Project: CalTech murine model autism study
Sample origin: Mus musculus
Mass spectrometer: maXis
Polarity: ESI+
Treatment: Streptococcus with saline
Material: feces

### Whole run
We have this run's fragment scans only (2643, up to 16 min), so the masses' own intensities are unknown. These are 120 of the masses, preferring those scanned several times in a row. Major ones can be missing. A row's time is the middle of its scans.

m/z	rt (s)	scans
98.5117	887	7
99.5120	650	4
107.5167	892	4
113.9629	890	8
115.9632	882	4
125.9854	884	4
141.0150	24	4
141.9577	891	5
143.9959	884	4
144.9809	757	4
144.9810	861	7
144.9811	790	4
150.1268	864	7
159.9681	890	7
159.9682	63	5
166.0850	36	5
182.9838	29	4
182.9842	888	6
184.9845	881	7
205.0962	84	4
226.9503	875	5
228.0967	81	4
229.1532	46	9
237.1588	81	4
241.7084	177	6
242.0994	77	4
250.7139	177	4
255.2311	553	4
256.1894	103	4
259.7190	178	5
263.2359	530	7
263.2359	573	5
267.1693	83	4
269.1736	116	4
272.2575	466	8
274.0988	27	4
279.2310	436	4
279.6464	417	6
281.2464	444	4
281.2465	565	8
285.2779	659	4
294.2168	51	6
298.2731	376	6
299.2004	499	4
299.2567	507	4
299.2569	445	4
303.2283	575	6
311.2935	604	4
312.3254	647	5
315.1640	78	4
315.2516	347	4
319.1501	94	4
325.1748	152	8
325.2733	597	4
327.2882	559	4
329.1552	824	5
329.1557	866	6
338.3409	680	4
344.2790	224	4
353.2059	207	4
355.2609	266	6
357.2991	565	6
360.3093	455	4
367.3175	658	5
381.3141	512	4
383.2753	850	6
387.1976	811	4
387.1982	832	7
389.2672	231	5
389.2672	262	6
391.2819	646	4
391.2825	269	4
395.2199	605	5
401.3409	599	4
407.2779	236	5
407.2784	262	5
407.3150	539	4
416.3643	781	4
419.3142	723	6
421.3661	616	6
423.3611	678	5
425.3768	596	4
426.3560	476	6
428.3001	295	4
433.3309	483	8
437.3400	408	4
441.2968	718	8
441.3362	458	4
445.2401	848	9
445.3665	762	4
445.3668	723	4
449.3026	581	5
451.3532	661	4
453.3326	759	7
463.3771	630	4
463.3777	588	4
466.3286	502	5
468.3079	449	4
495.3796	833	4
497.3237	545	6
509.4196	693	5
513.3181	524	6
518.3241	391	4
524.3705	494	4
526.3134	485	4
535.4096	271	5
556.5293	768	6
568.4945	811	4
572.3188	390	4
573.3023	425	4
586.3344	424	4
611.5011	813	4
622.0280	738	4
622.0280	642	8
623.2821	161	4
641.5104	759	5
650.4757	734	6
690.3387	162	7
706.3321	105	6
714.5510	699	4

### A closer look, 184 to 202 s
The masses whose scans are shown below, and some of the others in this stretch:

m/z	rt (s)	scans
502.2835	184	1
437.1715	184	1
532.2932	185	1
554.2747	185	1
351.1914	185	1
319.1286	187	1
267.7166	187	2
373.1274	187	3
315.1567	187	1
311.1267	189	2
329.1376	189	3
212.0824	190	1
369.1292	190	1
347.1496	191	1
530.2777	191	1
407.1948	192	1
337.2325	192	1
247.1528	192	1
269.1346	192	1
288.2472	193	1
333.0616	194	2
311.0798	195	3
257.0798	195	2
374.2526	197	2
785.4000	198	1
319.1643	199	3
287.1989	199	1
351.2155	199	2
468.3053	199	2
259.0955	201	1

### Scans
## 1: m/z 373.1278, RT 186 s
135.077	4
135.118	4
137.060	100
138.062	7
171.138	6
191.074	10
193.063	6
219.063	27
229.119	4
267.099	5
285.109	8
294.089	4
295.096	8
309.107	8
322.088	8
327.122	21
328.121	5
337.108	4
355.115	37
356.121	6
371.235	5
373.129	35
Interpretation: C20H21O7+; most likely C20H20O7 as [M+H]+. No structure assigned.
Peak assignments: m/z 137.060 C8H9O2+; m/z 219.063 C12H11O4+ (loss of C8H10O3); m/z 267.099 C17H15O3+ (loss of C3H6O4); m/z 285.109 C17H17O4+ (loss of C3H4O3); m/z 295.096 C18H15O4+ (loss of C2H6O3); m/z 327.122 C19H19O5+ (loss of CH2O2); m/z 355.115 C20H19O6+ (loss of H2O); m/z 373.129 C20H21O7+ (precursor)

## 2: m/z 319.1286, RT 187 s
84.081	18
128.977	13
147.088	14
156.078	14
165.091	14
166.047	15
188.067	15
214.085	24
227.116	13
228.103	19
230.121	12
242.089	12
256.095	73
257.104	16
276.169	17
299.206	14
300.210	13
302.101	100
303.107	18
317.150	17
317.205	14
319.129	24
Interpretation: Ion formula probably C16H19N2O5+. A better scan would help confirm this.
Peak assignments: m/z 84.081 C5H10N+; m/z 165.091 C10H13O2+ (loss of C6H6N2O3); m/z 214.085 C13H12NO2+ (loss of C3H7NO3); m/z 227.116 C14H15N2O+ (loss of C2H4O4); m/z 242.089 C10H14N2O5+•; m/z 256.095 C15H14NO3+ (loss of CH5NO2); m/z 257.104 C15H15NO3+•; m/z 302.101 C16H16NO5+ (loss of NH3); m/z 319.129 C16H19N2O5+ (precursor)

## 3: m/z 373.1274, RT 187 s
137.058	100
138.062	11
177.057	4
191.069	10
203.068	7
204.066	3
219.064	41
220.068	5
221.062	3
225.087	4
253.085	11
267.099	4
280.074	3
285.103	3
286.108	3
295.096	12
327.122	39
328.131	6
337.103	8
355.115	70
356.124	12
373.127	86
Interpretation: C20H21O7+; most likely C20H20O7 as [M+H]+. No structure assigned.
Peak assignments: m/z 137.058 C8H9O2+; m/z 191.069 C11H11O3+ (loss of C9H10O4); m/z 219.064 C12H11O4+ (loss of C8H10O3); m/z 253.085 C16H13O3+ (loss of C4H8O4); m/z 267.099 C17H15O3+ (loss of C3H6O4); m/z 295.096 C18H15O4+ (loss of C2H6O3); m/z 327.122 C19H19O5+ (loss of CH2O2); m/z 355.115 C20H19O6+ (loss of H2O); m/z 356.124 C20H20O6+•; m/z 373.127 C20H21O7+ (precursor)

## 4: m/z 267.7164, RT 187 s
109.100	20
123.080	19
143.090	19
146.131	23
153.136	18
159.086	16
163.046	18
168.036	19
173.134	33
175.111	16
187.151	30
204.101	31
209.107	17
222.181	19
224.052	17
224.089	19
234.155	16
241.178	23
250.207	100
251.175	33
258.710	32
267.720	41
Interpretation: Not annotated.

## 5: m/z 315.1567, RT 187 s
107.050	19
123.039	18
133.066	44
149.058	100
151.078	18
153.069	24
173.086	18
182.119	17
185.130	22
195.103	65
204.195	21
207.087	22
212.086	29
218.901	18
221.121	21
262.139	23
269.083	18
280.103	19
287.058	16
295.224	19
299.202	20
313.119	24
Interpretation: Not annotated.

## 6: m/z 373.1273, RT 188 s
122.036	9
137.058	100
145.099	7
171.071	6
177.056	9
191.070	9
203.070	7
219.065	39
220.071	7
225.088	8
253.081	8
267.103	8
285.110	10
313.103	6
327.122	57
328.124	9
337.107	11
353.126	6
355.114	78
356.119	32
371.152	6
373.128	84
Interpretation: C20H21O7+; most likely C20H20O7 as [M+H]+. No structure assigned.
Peak assignments: m/z 191.070 C11H11O3+ (loss of C9H10O4); m/z 203.070 C12H11O3+ (loss of C8H10O4); m/z 219.065 C12H11O4+ (loss of C8H10O3); m/z 285.110 C17H17O4+ (loss of C3H4O3); m/z 327.122 C19H19O5+ (loss of CH2O2); m/z 337.107 C20H17O5+ (loss of 2 H2O); m/z 355.114 C20H19O6+ (loss of H2O); m/z 373.128 C20H21O7+ (precursor)

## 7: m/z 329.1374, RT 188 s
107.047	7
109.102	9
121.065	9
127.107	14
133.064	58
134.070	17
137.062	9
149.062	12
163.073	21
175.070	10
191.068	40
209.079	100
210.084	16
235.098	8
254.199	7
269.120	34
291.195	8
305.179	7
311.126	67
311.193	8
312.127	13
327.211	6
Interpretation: Ion formula probably C19H21O5+. This ion alone may not settle the call.
Peak assignments: m/z 121.065 C8H9O+; m/z 133.064 C9H9O+ (loss of C10H12O4); m/z 209.079 C11H13O4+ (loss of C8H8O); m/z 311.126 C19H19O4+ (loss of H2O)

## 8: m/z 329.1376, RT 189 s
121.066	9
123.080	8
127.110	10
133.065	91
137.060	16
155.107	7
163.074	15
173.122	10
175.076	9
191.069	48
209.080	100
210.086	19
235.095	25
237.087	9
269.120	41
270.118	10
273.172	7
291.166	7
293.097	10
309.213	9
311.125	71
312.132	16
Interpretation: C19H21O5+; most likely C19H20O5 as [M+H]+. No structure assigned.
Peak assignments: m/z 123.080 C8H11O+; m/z 133.065 C9H9O+ (loss of C10H12O4); m/z 137.060 C8H9O2+ (loss of C11H12O3); m/z 155.107 C9H15O2+ (loss of C10H6O3); m/z 163.074 C10H11O2+ (loss of C9H10O3); m/z 191.069 C11H11O3+ (loss of C8H10O2); m/z 209.080 C11H13O4+ (loss of C8H8O); m/z 235.095 C13H15O4+ (loss of C6H6O); m/z 311.125 C19H19O4+ (loss of H2O)

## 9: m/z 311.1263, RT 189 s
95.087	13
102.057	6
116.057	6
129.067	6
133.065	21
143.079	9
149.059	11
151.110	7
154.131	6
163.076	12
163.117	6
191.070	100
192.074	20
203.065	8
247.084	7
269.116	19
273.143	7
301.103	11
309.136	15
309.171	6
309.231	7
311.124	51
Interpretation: Elutes with scan 8, and together they fit one molecule, C19H20O5, as [M+H]+ there and [M+H-H2O]+ here. That would make the ion C19H19O4+.
Peak assignments: m/z 133.065 C9H9O+ (loss of C10H10O3); m/z 149.059 C9H9O2+ (loss of C10H10O2); m/z 191.070 C11H11O3+ (loss of C8H8O); m/z 269.116 C17H17O3+ (loss of C2H2O); m/z 311.124 C19H19O4+ (precursor)

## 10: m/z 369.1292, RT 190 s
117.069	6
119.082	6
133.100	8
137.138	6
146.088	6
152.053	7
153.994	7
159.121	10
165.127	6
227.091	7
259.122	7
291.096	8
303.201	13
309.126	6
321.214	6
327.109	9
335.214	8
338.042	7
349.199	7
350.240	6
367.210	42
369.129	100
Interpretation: By mass alone: 165.127 C11H17O+, 133.100 C10H13+, 117.069 C9H9+.

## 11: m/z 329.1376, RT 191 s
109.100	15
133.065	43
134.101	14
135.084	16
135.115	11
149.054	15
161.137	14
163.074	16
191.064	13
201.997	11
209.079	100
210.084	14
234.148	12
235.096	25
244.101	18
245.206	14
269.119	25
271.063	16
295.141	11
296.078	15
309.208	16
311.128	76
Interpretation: The ion is C19H21O5+.

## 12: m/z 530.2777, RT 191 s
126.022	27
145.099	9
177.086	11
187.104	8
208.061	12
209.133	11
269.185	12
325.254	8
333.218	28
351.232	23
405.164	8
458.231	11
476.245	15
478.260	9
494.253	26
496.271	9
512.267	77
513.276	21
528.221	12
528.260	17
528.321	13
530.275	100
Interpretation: Ion formula probably C26H44NO8S+.
Chance of each structure for C26H43NO8S [M+H]+: CC(CCC(=O)NCCS(=O)(=O)O)C1CCC2C3C(O)C(O)C4CC(=O)CCC4(C)C3CC(O)C12C 0.14; something else 0.86
Peak assignments: m/z 325.254 C20H37OS+; m/z 333.218 C24H29O+; m/z 458.231 C23H38O7S+•; m/z 476.245 C26H38NO5S+ (loss of 3 H2O); m/z 494.253 C26H40NO6S+ (loss of 2 H2O); m/z 512.267 C26H42NO7S+ (loss of H2O); m/z 513.276 C26H43NO7S+•; m/z 530.275 C26H44NO8S+ (precursor)

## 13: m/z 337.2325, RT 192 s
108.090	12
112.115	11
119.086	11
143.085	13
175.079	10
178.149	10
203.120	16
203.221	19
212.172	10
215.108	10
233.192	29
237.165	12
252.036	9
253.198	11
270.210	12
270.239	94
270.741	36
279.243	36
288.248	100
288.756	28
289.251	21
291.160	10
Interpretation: By mass alone: 119.086 C9H11+.

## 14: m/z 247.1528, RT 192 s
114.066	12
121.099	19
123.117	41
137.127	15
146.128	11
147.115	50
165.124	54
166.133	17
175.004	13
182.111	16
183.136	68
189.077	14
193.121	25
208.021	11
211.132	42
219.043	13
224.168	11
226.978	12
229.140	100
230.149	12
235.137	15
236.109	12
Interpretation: C12H23O5+; most likely C12H22O5 as [M+H]+. No structure assigned.

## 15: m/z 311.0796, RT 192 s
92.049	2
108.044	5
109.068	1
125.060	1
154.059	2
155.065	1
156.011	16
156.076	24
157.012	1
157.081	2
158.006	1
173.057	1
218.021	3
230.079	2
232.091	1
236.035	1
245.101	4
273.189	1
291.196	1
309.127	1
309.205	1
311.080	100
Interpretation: [M+H]+, C12H14N4O4S, COc1cc(NS(=O)(=O)c2ccc(N)cc2)nc(OC)n1, Sulfadimethoxine [level 2] Alternative with the same formula: Sulfadoxine (COc1ncnc(NS(=O)(=O)c2ccc(N)cc2)c1OC). Compound class: Benzenoids > Benzene and substituted derivatives.
Peak assignments: m/z 92.049 C6H6N+; m/z 108.044 C6H6NO+; m/z 156.011 C6H6NO2S+ (loss of C6H9N3O2); m/z 156.076 C6H10N3O2+ (loss of C6H5NO2S); m/z 218.021 C6H8N3O4S+ (loss of C6H7N); m/z 245.101 C12H13N4O2+ (loss of H2O2S); m/z 311.080 C12H15N4O4S+ (precursor)

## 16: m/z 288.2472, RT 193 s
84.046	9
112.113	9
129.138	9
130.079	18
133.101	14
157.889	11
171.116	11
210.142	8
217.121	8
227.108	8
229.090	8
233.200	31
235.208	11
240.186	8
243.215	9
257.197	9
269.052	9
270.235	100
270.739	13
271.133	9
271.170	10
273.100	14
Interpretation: Losses from the precursor: H2O to 270.235. By mass alone: 129.138 C7H17N2+.

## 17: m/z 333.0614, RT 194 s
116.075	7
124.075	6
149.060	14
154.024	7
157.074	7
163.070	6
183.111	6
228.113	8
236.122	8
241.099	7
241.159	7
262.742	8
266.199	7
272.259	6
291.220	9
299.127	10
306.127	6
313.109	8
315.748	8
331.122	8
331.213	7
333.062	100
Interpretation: Elutes with scan 15, and the two masses fit one molecule, C12H14N4O4S, as [M+H]+ there and [M+Na]+ here. That would make the ion C12H14N4NaO4S+.

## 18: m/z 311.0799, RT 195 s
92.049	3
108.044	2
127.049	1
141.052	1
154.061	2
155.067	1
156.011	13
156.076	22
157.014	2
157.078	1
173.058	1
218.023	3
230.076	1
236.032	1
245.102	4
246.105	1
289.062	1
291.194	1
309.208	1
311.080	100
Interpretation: [M+H]+, C12H14N4O4S, COc1cc(NS(=O)(=O)c2ccc(N)cc2)nc(OC)n1, Sulfadimethoxine [level 2] Ambiguous: Sulfadoxine (COc1ncnc(NS(=O)(=O)c2ccc(N)cc2)c1OC) fits too.
Peak assignments: m/z 92.049 C6H6N+; m/z 108.044 C6H6NO+; m/z 127.049 C5H7N2O2+ (loss of C7H8N2O2S); m/z 154.061 C6H8N3O2+ (loss of C6H7NO2S); m/z 156.011 C6H6NO2S+ (loss of C6H9N3O2); m/z 156.076 C6H10N3O2+ (loss of C6H5NO2S); m/z 218.023 C6H8N3O4S+ (loss of C6H7N); m/z 245.102 C12H13N4O2+ (loss of H2O2S); m/z 311.080 C12H15N4O4S+ (precursor)

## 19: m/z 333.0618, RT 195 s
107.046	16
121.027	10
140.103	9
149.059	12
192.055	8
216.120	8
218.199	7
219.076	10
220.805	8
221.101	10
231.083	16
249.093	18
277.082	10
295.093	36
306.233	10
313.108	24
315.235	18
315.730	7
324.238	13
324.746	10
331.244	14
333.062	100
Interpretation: Elutes with scan 15, and the two masses fit one molecule, C12H14N4O4S, as [M+H]+ there and [M+Na]+ here. So this ion is probably C12H14N4NaO4S+.

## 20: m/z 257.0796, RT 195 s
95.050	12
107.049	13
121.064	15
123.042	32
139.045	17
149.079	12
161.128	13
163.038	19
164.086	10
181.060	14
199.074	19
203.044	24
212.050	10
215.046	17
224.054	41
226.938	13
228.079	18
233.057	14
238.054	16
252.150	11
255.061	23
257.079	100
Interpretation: Ion formula probably C15H13O4+.

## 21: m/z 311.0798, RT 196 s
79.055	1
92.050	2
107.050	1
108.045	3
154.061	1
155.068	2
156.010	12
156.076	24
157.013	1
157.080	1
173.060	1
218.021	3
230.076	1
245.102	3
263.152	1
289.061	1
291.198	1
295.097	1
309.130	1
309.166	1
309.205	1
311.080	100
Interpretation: Level 2: Sulfadimethoxine | C12H14N4O4S | [M+H]+ | COc1cc(NS(=O)(=O)c2ccc(N)cc2)nc(OC)n1 The spectrum does not separate it from Sulfadoxine (COc1ncnc(NS(=O)(=O)c2ccc(N)cc2)c1OC).
Peak assignments: m/z 92.050 C6H6N+; m/z 154.061 C6H8N3O2+ (loss of C6H7NO2S); m/z 156.010 C6H6NO2S+ (loss of C6H9N3O2); m/z 156.076 C6H10N3O2+ (loss of C6H5NO2S); m/z 218.021 C6H8N3O4S+ (loss of C6H7N); m/z 245.102 C12H13N4O2+ (loss of H2O2S); m/z 311.080 C12H15N4O4S+ (precursor)

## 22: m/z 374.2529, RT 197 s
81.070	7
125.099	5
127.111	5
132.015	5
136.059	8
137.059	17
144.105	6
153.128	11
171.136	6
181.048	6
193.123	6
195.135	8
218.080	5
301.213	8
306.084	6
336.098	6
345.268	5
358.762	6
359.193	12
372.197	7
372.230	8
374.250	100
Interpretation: By mass alone: 81.070 C6H9+.

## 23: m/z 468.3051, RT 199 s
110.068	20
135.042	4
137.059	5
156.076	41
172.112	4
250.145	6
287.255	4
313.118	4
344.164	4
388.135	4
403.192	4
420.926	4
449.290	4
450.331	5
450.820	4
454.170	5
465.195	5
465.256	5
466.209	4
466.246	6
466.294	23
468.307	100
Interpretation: Ion formula probably C24H42N3O6+. A better scan would help confirm this.

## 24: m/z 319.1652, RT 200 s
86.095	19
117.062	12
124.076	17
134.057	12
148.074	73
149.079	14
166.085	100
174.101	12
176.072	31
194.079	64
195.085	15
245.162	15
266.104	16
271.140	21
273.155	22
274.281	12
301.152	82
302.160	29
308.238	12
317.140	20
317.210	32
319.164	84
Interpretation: C17H23N2O4+; most likely C17H22N2O4 as [M+H]+. No structure assigned.

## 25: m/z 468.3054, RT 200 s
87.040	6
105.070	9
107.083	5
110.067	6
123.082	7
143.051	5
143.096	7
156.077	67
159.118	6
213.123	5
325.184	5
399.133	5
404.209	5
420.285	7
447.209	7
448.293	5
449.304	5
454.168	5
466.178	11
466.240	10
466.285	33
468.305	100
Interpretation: C24H42N3O6+; most likely C24H41N3O6 as [M+H]+. No structure assigned. A better scan would help confirm this.
Peak assignments: m/z 105.070 C8H9+; m/z 213.123 C10H17N2O3+; m/z 420.285 C23H38N3O4+ (loss of CH4O2); m/z 468.305 C24H42N3O6+ (precursor)

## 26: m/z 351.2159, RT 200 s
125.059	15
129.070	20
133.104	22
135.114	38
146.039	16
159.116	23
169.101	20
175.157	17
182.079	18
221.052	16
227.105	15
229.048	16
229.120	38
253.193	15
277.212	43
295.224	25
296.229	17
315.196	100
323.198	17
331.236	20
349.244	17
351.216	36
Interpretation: Ion formula probably C20H31O5+. Some main peaks are unassigned, so the spectrum may be mixed.

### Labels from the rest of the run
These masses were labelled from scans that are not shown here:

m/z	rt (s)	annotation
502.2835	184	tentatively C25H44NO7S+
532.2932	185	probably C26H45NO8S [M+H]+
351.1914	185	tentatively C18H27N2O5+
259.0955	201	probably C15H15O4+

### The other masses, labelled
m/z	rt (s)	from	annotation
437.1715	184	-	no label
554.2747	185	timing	probably [M+Na]+ of the molecule that gives 532.2932 (C26H45NO8S)
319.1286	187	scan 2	tentatively C16H19N2O5+
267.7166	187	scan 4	no label
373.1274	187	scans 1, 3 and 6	probably C20H20O7 [M+H]+
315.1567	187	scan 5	no label
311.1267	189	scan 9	probably C19H18O4 [M+H]+
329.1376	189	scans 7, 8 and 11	probably C19H20O5 [M+H]+
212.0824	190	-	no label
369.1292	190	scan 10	no label
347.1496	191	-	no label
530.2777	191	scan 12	tentatively C26H44NO8S+
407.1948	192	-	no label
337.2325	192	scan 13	no label
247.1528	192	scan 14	probably C12H22O5 [M+H]+
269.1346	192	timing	probably [M+Na]+ of the molecule that gives 247.1528 (C12H22O5)
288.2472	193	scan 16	no label
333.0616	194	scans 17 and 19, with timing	probably [M+Na]+ of the molecule that gives 311.0798 (putatively Sulfadimethoxine or an isomer), often an added standard
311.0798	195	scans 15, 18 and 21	putatively Sulfadimethoxine or an isomer, C12H14N4O4S [M+H]+, often an added standard
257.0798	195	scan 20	tentatively C15H13O4+
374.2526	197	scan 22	no label
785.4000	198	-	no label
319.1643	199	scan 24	probably C17H22N2O4 [M+H]+
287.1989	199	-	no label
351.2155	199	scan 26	tentatively C20H31O5+ (the spectrum may be mixed)
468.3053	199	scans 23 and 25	probably C24H41N3O6 [M+H]+

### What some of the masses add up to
- At 185 s, 2 masses probably come from one molecule, C26H45NO8S: 532.2932 [M+H]+ and 554.2747 [M+Na]+.
- At 192 s, 2 masses probably come from one molecule, C12H22O5: 247.1528 [M+H]+ and 269.1346 [M+Na]+.
- At 195 s, 2 masses probably come from one molecule, putatively Sulfadimethoxine or an isomer (C12H14N4O4S), often an added standard: 311.0798 [M+H]+ and 333.0616 [M+Na]+.